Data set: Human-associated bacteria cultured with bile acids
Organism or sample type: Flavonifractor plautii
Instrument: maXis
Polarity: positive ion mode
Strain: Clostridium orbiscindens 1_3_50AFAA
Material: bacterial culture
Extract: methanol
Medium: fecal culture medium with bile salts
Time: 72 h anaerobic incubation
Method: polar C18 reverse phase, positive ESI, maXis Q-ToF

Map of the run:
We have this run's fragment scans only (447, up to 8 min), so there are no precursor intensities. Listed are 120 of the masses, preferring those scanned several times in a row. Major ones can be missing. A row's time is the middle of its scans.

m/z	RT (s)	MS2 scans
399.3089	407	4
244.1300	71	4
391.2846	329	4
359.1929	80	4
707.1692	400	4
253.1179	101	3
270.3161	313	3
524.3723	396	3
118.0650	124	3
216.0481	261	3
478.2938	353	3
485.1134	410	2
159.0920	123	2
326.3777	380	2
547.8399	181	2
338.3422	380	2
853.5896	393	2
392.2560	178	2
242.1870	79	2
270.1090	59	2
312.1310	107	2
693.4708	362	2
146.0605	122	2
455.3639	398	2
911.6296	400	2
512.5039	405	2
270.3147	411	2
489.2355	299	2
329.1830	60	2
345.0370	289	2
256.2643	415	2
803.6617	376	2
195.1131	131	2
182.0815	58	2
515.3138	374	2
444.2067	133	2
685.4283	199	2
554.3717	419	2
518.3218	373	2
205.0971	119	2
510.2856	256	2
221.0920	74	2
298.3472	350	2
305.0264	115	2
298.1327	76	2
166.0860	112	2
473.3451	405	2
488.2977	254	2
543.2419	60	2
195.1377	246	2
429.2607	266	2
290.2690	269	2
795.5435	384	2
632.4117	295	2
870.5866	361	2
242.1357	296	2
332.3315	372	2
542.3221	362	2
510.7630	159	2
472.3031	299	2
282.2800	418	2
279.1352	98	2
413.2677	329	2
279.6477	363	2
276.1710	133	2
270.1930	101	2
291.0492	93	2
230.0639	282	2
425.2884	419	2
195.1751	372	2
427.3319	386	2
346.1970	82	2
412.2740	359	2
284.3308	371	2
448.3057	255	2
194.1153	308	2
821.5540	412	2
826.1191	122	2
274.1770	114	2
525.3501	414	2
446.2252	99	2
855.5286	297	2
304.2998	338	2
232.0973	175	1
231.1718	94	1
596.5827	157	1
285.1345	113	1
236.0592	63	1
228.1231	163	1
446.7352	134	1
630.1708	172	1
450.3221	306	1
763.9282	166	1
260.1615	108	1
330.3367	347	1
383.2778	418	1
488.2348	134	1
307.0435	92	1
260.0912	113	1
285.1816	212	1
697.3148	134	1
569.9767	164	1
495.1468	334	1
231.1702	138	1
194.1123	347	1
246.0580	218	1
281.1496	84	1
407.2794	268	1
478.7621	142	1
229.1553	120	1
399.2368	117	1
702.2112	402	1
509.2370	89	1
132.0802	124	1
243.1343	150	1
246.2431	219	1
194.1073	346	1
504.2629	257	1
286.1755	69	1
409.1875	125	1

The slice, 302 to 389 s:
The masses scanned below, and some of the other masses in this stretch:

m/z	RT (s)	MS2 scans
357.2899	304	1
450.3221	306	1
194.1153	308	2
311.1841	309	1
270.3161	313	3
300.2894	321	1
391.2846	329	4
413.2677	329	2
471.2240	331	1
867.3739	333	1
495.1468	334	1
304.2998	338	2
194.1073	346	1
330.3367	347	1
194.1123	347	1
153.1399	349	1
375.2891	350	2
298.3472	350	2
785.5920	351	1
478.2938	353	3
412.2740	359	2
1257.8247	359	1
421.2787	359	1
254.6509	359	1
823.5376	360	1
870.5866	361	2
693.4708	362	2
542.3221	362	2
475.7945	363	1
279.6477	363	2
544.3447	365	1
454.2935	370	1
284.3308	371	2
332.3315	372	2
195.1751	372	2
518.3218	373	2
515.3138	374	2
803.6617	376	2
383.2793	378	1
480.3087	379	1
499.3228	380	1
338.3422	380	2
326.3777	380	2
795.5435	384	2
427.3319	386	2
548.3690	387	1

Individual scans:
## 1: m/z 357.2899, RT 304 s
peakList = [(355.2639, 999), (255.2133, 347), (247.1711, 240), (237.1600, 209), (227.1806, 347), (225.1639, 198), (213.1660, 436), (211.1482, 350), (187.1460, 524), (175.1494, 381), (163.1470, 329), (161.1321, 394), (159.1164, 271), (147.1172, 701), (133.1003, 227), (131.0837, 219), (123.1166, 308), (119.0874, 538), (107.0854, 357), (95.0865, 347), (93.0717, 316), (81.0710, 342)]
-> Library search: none. No formula scored well. Low-mass fragments fit 161.1321 C12H17+, 159.1164 C12H15+, 147.1172 C11H15+, 133.1003 C10H13+, 123.1166 C9H15+, 107.0854 C8H11+.

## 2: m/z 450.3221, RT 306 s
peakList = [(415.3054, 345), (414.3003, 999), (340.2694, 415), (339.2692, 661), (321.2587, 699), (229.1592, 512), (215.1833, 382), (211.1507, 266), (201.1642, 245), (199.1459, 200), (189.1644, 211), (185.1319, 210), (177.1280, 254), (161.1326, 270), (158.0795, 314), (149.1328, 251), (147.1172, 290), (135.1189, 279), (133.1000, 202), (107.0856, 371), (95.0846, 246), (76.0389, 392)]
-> [M+H]+ of C26H43NO5, probably Glycoursodeoxycholic acid, CC(CCC(=O)NCC(=O)O)C1CCC2C3C(O)CC4CC(O)CCC4(C)C3CCC12C. Likely class: Steroids and steroid derivatives.
Assigned peaks:
  m/z 76.0389 C2H6NO2+
  m/z 95.0846 C7H11+
  m/z 107.0856 C8H11+
  m/z 147.1172 C11H15+
  m/z 149.1328 C11H17+
  m/z 161.1326 C12H17+
  m/z 177.1280 C12H17O+
  m/z 185.1319 C14H17+
  m/z 189.1644 C14H21+
  m/z 201.1642 C15H21+
  m/z 229.1592 C16H21O+
  m/z 321.2587 C24H33+
  m/z 339.2692 C24H35O+
  m/z 414.3003 C26H40NO3+ (loss of 2 H2O)
Possible structures for C26H43NO5 [M+H]+ (probability):
  Glycoursodeoxycholic acid, CC(CCC(=O)NCC(=O)O)C1CCC2C3C(O)CC4CC(O)CCC4(C)C3CCC12C, p=0.80
  glycodeoxycholic acid, CC(CCC(=O)NCC(=O)O)C1CCC2C3CCC4CC(O)CCC4(C)C3CC(O)C12C, p=0.03
  something else, p=0.17

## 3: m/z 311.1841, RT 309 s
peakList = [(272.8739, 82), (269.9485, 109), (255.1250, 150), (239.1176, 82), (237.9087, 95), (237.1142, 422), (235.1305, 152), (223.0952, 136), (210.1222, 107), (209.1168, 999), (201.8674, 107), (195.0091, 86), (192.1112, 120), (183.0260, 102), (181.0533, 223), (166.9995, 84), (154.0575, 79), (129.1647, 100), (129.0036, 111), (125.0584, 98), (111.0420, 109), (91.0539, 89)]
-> Ion formula C17H27O5+; adduct and structure open. A better scan would help confirm this.

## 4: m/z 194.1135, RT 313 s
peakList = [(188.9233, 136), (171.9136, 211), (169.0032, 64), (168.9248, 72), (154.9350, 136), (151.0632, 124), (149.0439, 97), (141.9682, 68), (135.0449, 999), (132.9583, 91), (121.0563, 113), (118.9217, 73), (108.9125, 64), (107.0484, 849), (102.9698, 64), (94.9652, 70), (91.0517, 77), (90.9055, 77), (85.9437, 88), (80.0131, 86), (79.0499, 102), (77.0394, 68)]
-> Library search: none. No formula scored well.

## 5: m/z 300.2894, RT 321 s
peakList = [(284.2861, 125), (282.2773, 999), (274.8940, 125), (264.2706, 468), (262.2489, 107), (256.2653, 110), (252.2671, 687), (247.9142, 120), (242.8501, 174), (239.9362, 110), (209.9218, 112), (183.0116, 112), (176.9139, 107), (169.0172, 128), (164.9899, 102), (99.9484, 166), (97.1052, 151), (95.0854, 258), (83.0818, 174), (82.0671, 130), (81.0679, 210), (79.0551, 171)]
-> Ion formula C18H38NO2+; adduct and structure open.

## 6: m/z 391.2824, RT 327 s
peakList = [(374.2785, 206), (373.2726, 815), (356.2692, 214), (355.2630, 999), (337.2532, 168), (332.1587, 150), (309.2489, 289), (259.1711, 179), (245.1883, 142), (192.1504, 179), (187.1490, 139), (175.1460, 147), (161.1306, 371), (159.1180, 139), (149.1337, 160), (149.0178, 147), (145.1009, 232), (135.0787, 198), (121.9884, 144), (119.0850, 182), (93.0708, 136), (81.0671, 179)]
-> Ion formula C24H39O4+; adduct and structure open. A better scan would help confirm this.

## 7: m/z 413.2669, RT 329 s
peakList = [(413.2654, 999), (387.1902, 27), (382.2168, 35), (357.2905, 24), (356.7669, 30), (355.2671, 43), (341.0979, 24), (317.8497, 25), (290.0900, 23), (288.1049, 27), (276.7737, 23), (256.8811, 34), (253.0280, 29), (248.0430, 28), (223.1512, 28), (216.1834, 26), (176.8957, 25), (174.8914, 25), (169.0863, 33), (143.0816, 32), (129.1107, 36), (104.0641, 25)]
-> Ion formula probably C24H38NaO4+. A better scan would help confirm this.

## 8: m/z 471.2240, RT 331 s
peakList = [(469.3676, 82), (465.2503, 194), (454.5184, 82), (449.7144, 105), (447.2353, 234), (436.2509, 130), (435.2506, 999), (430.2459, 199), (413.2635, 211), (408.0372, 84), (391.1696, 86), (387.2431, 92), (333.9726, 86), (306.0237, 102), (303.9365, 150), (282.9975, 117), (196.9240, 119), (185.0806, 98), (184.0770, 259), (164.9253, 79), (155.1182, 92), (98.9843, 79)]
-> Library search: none. No formula scored well. Low-mass fragments fit 155.1182 C8H15N2O+.

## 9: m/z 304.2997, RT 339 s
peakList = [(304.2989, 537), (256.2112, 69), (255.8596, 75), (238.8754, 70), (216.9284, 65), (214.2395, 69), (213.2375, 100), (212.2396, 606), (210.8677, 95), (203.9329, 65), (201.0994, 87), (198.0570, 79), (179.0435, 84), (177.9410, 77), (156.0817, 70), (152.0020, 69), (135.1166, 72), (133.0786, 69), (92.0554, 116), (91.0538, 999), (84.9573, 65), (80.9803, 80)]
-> Tentatively Benzododecinium, CCCCCCCCCCCC[N+](C)(C)Cc1ccccc1 or a related isomer (C21H38N, [M]+). Likely class: Benzene and substituted derivatives.
Assigned peaks:
  m/z 91.0538 C7H7+
  m/z 135.1166 C10H15+ (loss of C11H23N)
  m/z 304.2989 C21H38N+ (precursor)

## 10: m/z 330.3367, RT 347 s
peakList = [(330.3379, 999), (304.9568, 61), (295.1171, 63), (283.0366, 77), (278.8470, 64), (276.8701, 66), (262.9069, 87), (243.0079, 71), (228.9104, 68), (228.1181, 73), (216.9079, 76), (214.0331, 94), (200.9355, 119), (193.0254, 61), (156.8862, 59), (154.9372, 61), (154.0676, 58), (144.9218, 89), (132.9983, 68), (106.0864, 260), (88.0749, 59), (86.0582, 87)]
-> Ion formula C20H44NO2+; adduct and structure open.

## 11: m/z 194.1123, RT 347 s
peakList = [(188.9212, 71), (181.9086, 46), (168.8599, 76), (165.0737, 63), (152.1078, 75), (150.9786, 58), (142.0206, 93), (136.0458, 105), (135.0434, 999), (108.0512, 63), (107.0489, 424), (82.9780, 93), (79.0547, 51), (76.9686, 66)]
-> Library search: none. No formula scored well.

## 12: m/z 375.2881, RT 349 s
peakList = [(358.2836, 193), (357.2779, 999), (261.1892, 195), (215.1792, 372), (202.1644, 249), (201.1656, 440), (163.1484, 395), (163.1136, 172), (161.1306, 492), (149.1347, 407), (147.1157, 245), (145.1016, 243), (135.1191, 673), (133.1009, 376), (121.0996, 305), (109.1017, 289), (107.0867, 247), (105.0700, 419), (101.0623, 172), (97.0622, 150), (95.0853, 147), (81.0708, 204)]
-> Tentatively 1beta,3alpha-Dihydroxy-5beta-cholan-24-oic Acid, CC(CCC(=O)O)C1CCC2C3CCC4CC(O)CC(O)C4(C)C3CCC12C or a related isomer (C24H40O4, [M+H-H2O]+).

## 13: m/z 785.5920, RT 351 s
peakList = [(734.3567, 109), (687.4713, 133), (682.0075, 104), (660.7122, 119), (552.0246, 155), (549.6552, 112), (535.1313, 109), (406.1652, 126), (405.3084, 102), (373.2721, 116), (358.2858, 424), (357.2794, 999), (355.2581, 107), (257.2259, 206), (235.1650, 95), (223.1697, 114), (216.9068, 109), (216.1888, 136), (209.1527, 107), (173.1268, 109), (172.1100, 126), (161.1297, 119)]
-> Elutes with scan 12, and together they fit one molecule, C24H40O4, as [M+H-H2O]+ there and [2M+H]+ here. So this ion is probably C48H81O8+.
Assigned peaks:
  m/z 209.1527 C13H21O2+
  m/z 223.1697 C14H23O2+
  m/z 257.2259 C19H29+
  m/z 357.2794 C24H37O2+
  m/z 358.2858 C24H38O2+•
  m/z 373.2721 C24H37O3+

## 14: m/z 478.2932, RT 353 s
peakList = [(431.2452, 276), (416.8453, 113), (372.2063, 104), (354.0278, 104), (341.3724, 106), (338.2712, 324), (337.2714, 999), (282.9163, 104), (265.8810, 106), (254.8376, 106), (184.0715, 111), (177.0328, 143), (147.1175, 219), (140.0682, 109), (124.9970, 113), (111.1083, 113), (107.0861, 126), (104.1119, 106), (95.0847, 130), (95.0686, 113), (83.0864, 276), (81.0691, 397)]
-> Ion formula probably C23H45NO7P+.

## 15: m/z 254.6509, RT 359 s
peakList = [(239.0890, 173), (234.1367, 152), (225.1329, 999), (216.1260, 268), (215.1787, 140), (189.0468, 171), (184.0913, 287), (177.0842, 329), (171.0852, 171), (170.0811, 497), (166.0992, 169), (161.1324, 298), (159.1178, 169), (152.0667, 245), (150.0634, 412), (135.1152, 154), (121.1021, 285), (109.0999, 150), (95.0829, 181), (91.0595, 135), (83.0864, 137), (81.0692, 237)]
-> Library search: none. No formula scored well.

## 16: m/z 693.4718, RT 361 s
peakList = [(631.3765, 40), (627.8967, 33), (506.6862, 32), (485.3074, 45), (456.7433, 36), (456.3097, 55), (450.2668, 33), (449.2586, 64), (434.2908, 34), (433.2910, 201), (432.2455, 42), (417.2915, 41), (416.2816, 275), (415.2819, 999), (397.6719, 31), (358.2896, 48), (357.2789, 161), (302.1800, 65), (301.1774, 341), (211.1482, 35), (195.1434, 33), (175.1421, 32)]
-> Ion formula probably C41H66NaO7+. This ion alone may not settle the call.
Assigned peaks:
  m/z 301.1774 C17H26NaO3+
  m/z 357.2789 C24H37O2+
  m/z 433.2910 C24H42NaO5+

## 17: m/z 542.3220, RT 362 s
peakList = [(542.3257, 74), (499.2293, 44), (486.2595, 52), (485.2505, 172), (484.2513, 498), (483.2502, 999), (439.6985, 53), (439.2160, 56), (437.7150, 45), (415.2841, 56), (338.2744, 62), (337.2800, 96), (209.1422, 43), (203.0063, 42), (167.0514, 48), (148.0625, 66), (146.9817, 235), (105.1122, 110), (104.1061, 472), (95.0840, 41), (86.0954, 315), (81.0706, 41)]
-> C26H50NNaO7P+; most likely C26H50NO7P as [M+Na]+. No structure assigned. Likely class: Glycerophospholipids.
Assigned peaks:
  m/z 81.0706 C6H9+
  m/z 86.0954 C5H12N+
  m/z 104.1061 C5H14NO+
  m/z 146.9817 C2H5NaO4P+
  m/z 483.2502 C23H41NaO7P+ (loss of C3H9N)
  m/z 486.2595 C22H42NNaO7P+ (loss of C4H8)
  m/z 542.3257 C26H50NNaO7P+ (precursor)

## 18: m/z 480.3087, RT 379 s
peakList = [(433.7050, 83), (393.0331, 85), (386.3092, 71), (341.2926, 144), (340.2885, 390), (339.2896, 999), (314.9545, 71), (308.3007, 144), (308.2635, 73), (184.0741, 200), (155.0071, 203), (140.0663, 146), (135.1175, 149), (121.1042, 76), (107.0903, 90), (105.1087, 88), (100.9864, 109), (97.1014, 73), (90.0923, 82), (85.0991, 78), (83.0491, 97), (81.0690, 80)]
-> Ion formula C23H47NO7P+; adduct and structure open. Likely class: Glycerophospholipids.
Assigned peaks:
  m/z 81.0690 C6H9+
  m/z 83.0491 C5H7O+
  m/z 90.0923 C4H12NO+
  m/z 97.1014 C7H13+
  m/z 100.9864 C3HO4+
  m/z 135.1175 C10H15+
  m/z 184.0741 C5H15NO4P+
  m/z 339.2896 C21H39O3+ (loss of C2H8NO4P)

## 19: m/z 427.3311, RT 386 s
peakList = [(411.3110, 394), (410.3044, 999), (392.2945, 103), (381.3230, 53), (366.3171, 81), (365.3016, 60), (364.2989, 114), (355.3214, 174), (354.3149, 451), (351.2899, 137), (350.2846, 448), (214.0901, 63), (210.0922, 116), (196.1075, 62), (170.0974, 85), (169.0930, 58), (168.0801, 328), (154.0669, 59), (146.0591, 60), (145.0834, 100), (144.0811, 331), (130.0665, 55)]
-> C27H43N2O2+; most likely C27H42N2O2 as [M+H]+. No structure assigned.
Assigned peaks:
  m/z 144.0811 C10H10N+
  m/z 146.0591 C9H8NO+
  m/z 168.0801 C12H10N+
  m/z 210.0922 C14H12NO+
  m/z 350.2846 C25H36N+ (loss of C2H7NO2)
  m/z 354.3149 C25H40N+ (loss of C2H3NO2)
  m/z 355.3214 C25H41N+•
  m/z 364.2989 C26H38N+ (loss of CH5NO2)
  m/z 366.3171 C26H40N+ (loss of CH3NO2)
  m/z 392.2945 C27H38NO+ (loss of H2O + NH3)
  m/z 410.3044 C27H40NO2+ (loss of NH3)
  m/z 411.3110 C27H41NO2+•
Possible structures for C27H42N2O2 [M+H]+ (probability):
  CCCCCCCCCCCCCCCC1NC(C(=O)O)Cc2c1[nH]c1ccccc21 (in silico), p=0.21
  something else, p=0.79

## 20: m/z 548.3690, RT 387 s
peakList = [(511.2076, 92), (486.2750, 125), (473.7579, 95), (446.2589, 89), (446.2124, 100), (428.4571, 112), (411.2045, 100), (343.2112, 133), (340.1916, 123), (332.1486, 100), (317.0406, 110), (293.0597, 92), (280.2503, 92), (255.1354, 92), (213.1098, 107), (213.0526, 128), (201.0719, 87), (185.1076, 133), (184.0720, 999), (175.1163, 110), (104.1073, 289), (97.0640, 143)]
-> lysophosphatidylcholine; LPC 20:2; C28H54NO7P; [M+H]+.
Assigned peaks:
  m/z 97.0640 C6H9O+
  m/z 104.1073 C5H14NO+
  m/z 213.0526 C6H14O6P+
  m/z 255.1354 C10H24O5P+

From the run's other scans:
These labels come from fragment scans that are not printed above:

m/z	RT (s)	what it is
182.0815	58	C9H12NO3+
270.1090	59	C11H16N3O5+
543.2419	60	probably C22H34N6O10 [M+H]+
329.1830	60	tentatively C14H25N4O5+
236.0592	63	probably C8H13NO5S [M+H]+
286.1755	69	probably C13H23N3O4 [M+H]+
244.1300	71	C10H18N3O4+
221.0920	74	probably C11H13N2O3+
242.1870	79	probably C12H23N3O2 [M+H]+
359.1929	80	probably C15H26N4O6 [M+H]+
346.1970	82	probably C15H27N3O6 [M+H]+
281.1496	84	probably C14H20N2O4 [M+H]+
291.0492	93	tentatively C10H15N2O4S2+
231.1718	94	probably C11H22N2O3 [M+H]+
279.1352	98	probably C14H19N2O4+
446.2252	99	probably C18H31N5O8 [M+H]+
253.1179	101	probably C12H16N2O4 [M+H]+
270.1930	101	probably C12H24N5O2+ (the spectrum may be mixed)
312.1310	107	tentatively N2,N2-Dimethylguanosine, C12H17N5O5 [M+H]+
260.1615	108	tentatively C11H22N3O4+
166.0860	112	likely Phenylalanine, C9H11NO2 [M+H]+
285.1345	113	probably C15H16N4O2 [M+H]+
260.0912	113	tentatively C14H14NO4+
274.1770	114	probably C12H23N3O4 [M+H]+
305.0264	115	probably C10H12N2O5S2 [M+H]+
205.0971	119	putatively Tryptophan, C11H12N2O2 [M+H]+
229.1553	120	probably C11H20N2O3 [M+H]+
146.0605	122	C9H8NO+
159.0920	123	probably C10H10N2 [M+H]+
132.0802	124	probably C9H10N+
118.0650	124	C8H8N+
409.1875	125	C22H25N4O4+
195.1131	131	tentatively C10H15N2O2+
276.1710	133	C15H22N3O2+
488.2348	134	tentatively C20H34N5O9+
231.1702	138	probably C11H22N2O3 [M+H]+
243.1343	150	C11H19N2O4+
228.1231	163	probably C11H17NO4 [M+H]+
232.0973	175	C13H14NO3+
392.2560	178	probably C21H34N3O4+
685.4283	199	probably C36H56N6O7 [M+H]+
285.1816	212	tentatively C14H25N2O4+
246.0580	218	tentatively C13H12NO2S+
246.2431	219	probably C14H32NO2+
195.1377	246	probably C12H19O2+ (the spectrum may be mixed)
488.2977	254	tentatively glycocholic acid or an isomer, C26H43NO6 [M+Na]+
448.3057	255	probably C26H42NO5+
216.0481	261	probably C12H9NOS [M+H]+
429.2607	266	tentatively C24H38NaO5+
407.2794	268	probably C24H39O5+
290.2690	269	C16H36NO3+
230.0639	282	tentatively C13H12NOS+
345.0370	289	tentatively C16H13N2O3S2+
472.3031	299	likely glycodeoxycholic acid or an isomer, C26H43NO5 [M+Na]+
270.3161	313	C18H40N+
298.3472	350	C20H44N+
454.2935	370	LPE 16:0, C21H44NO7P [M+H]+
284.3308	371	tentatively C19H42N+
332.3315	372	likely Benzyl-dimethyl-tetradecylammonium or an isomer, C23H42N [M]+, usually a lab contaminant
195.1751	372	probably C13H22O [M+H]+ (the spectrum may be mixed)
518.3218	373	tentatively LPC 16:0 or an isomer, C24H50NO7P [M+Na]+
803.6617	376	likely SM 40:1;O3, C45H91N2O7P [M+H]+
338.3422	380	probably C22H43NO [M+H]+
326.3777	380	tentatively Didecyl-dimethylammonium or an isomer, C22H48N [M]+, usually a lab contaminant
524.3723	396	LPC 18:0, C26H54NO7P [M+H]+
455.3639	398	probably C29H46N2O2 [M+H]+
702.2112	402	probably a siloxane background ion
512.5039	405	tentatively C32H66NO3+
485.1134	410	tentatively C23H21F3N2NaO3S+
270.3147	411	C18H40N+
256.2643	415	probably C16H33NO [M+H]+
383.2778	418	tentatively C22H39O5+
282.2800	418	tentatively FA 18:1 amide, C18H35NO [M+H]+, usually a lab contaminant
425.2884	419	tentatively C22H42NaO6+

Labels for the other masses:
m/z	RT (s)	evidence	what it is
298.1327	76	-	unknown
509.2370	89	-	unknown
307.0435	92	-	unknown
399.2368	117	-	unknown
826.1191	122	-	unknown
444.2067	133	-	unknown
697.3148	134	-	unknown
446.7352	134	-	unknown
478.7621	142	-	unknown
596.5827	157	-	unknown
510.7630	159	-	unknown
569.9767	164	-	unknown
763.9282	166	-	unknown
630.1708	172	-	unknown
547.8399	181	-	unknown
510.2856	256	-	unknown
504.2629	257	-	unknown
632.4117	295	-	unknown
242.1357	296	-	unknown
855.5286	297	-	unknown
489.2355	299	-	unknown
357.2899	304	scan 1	unknown
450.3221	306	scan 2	likely Glycoursodeoxycholic acid, C26H43NO5 [M+H]+
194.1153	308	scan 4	unknown
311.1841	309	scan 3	probably C17H27O5+
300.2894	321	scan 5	probably C18H38NO2+
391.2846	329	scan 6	probably C24H39O4+
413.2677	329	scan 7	tentatively C24H38NaO4+
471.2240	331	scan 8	unknown
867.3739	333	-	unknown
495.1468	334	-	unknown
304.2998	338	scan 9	tentatively Benzododecinium or an isomer, C21H38N [M]+, usually a lab contaminant
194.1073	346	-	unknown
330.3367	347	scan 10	probably C20H44NO2+
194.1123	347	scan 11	unknown
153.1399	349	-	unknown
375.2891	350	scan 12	tentatively 1beta,3alpha-Dihydroxy-5beta-cholan-24-oic Acid or an isomer, C24H40O4 [M+H-H2O]+
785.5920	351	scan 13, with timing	probably [2M+H]+ of the molecule that gives 375.2891 (C24H40O4)
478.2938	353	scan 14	tentatively C23H45NO7P+
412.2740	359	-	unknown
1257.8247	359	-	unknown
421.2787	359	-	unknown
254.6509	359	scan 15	unknown
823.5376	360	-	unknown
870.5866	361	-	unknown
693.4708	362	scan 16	tentatively C41H66NaO7+
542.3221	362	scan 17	probably C26H50NO7P [M+Na]+
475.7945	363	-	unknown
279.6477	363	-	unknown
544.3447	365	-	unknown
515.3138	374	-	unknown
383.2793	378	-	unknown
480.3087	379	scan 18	C23H47NO7P+
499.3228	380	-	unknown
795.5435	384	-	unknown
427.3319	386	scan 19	probably C27H42N2O2 [M+H]+
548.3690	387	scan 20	LPC 20:2, C28H54NO7P [M+H]+
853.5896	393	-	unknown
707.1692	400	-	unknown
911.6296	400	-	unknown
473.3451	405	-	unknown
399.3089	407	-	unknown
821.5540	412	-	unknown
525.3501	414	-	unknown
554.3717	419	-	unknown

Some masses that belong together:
- At 350 s, 2 masses probably come from one molecule, tentatively 1beta,3alpha-Dihydroxy-5beta-cholan-24-oic Acid or an isomer (C24H40O4): 375.2891 [M+H-H2O]+ and 785.5920 [2M+H]+.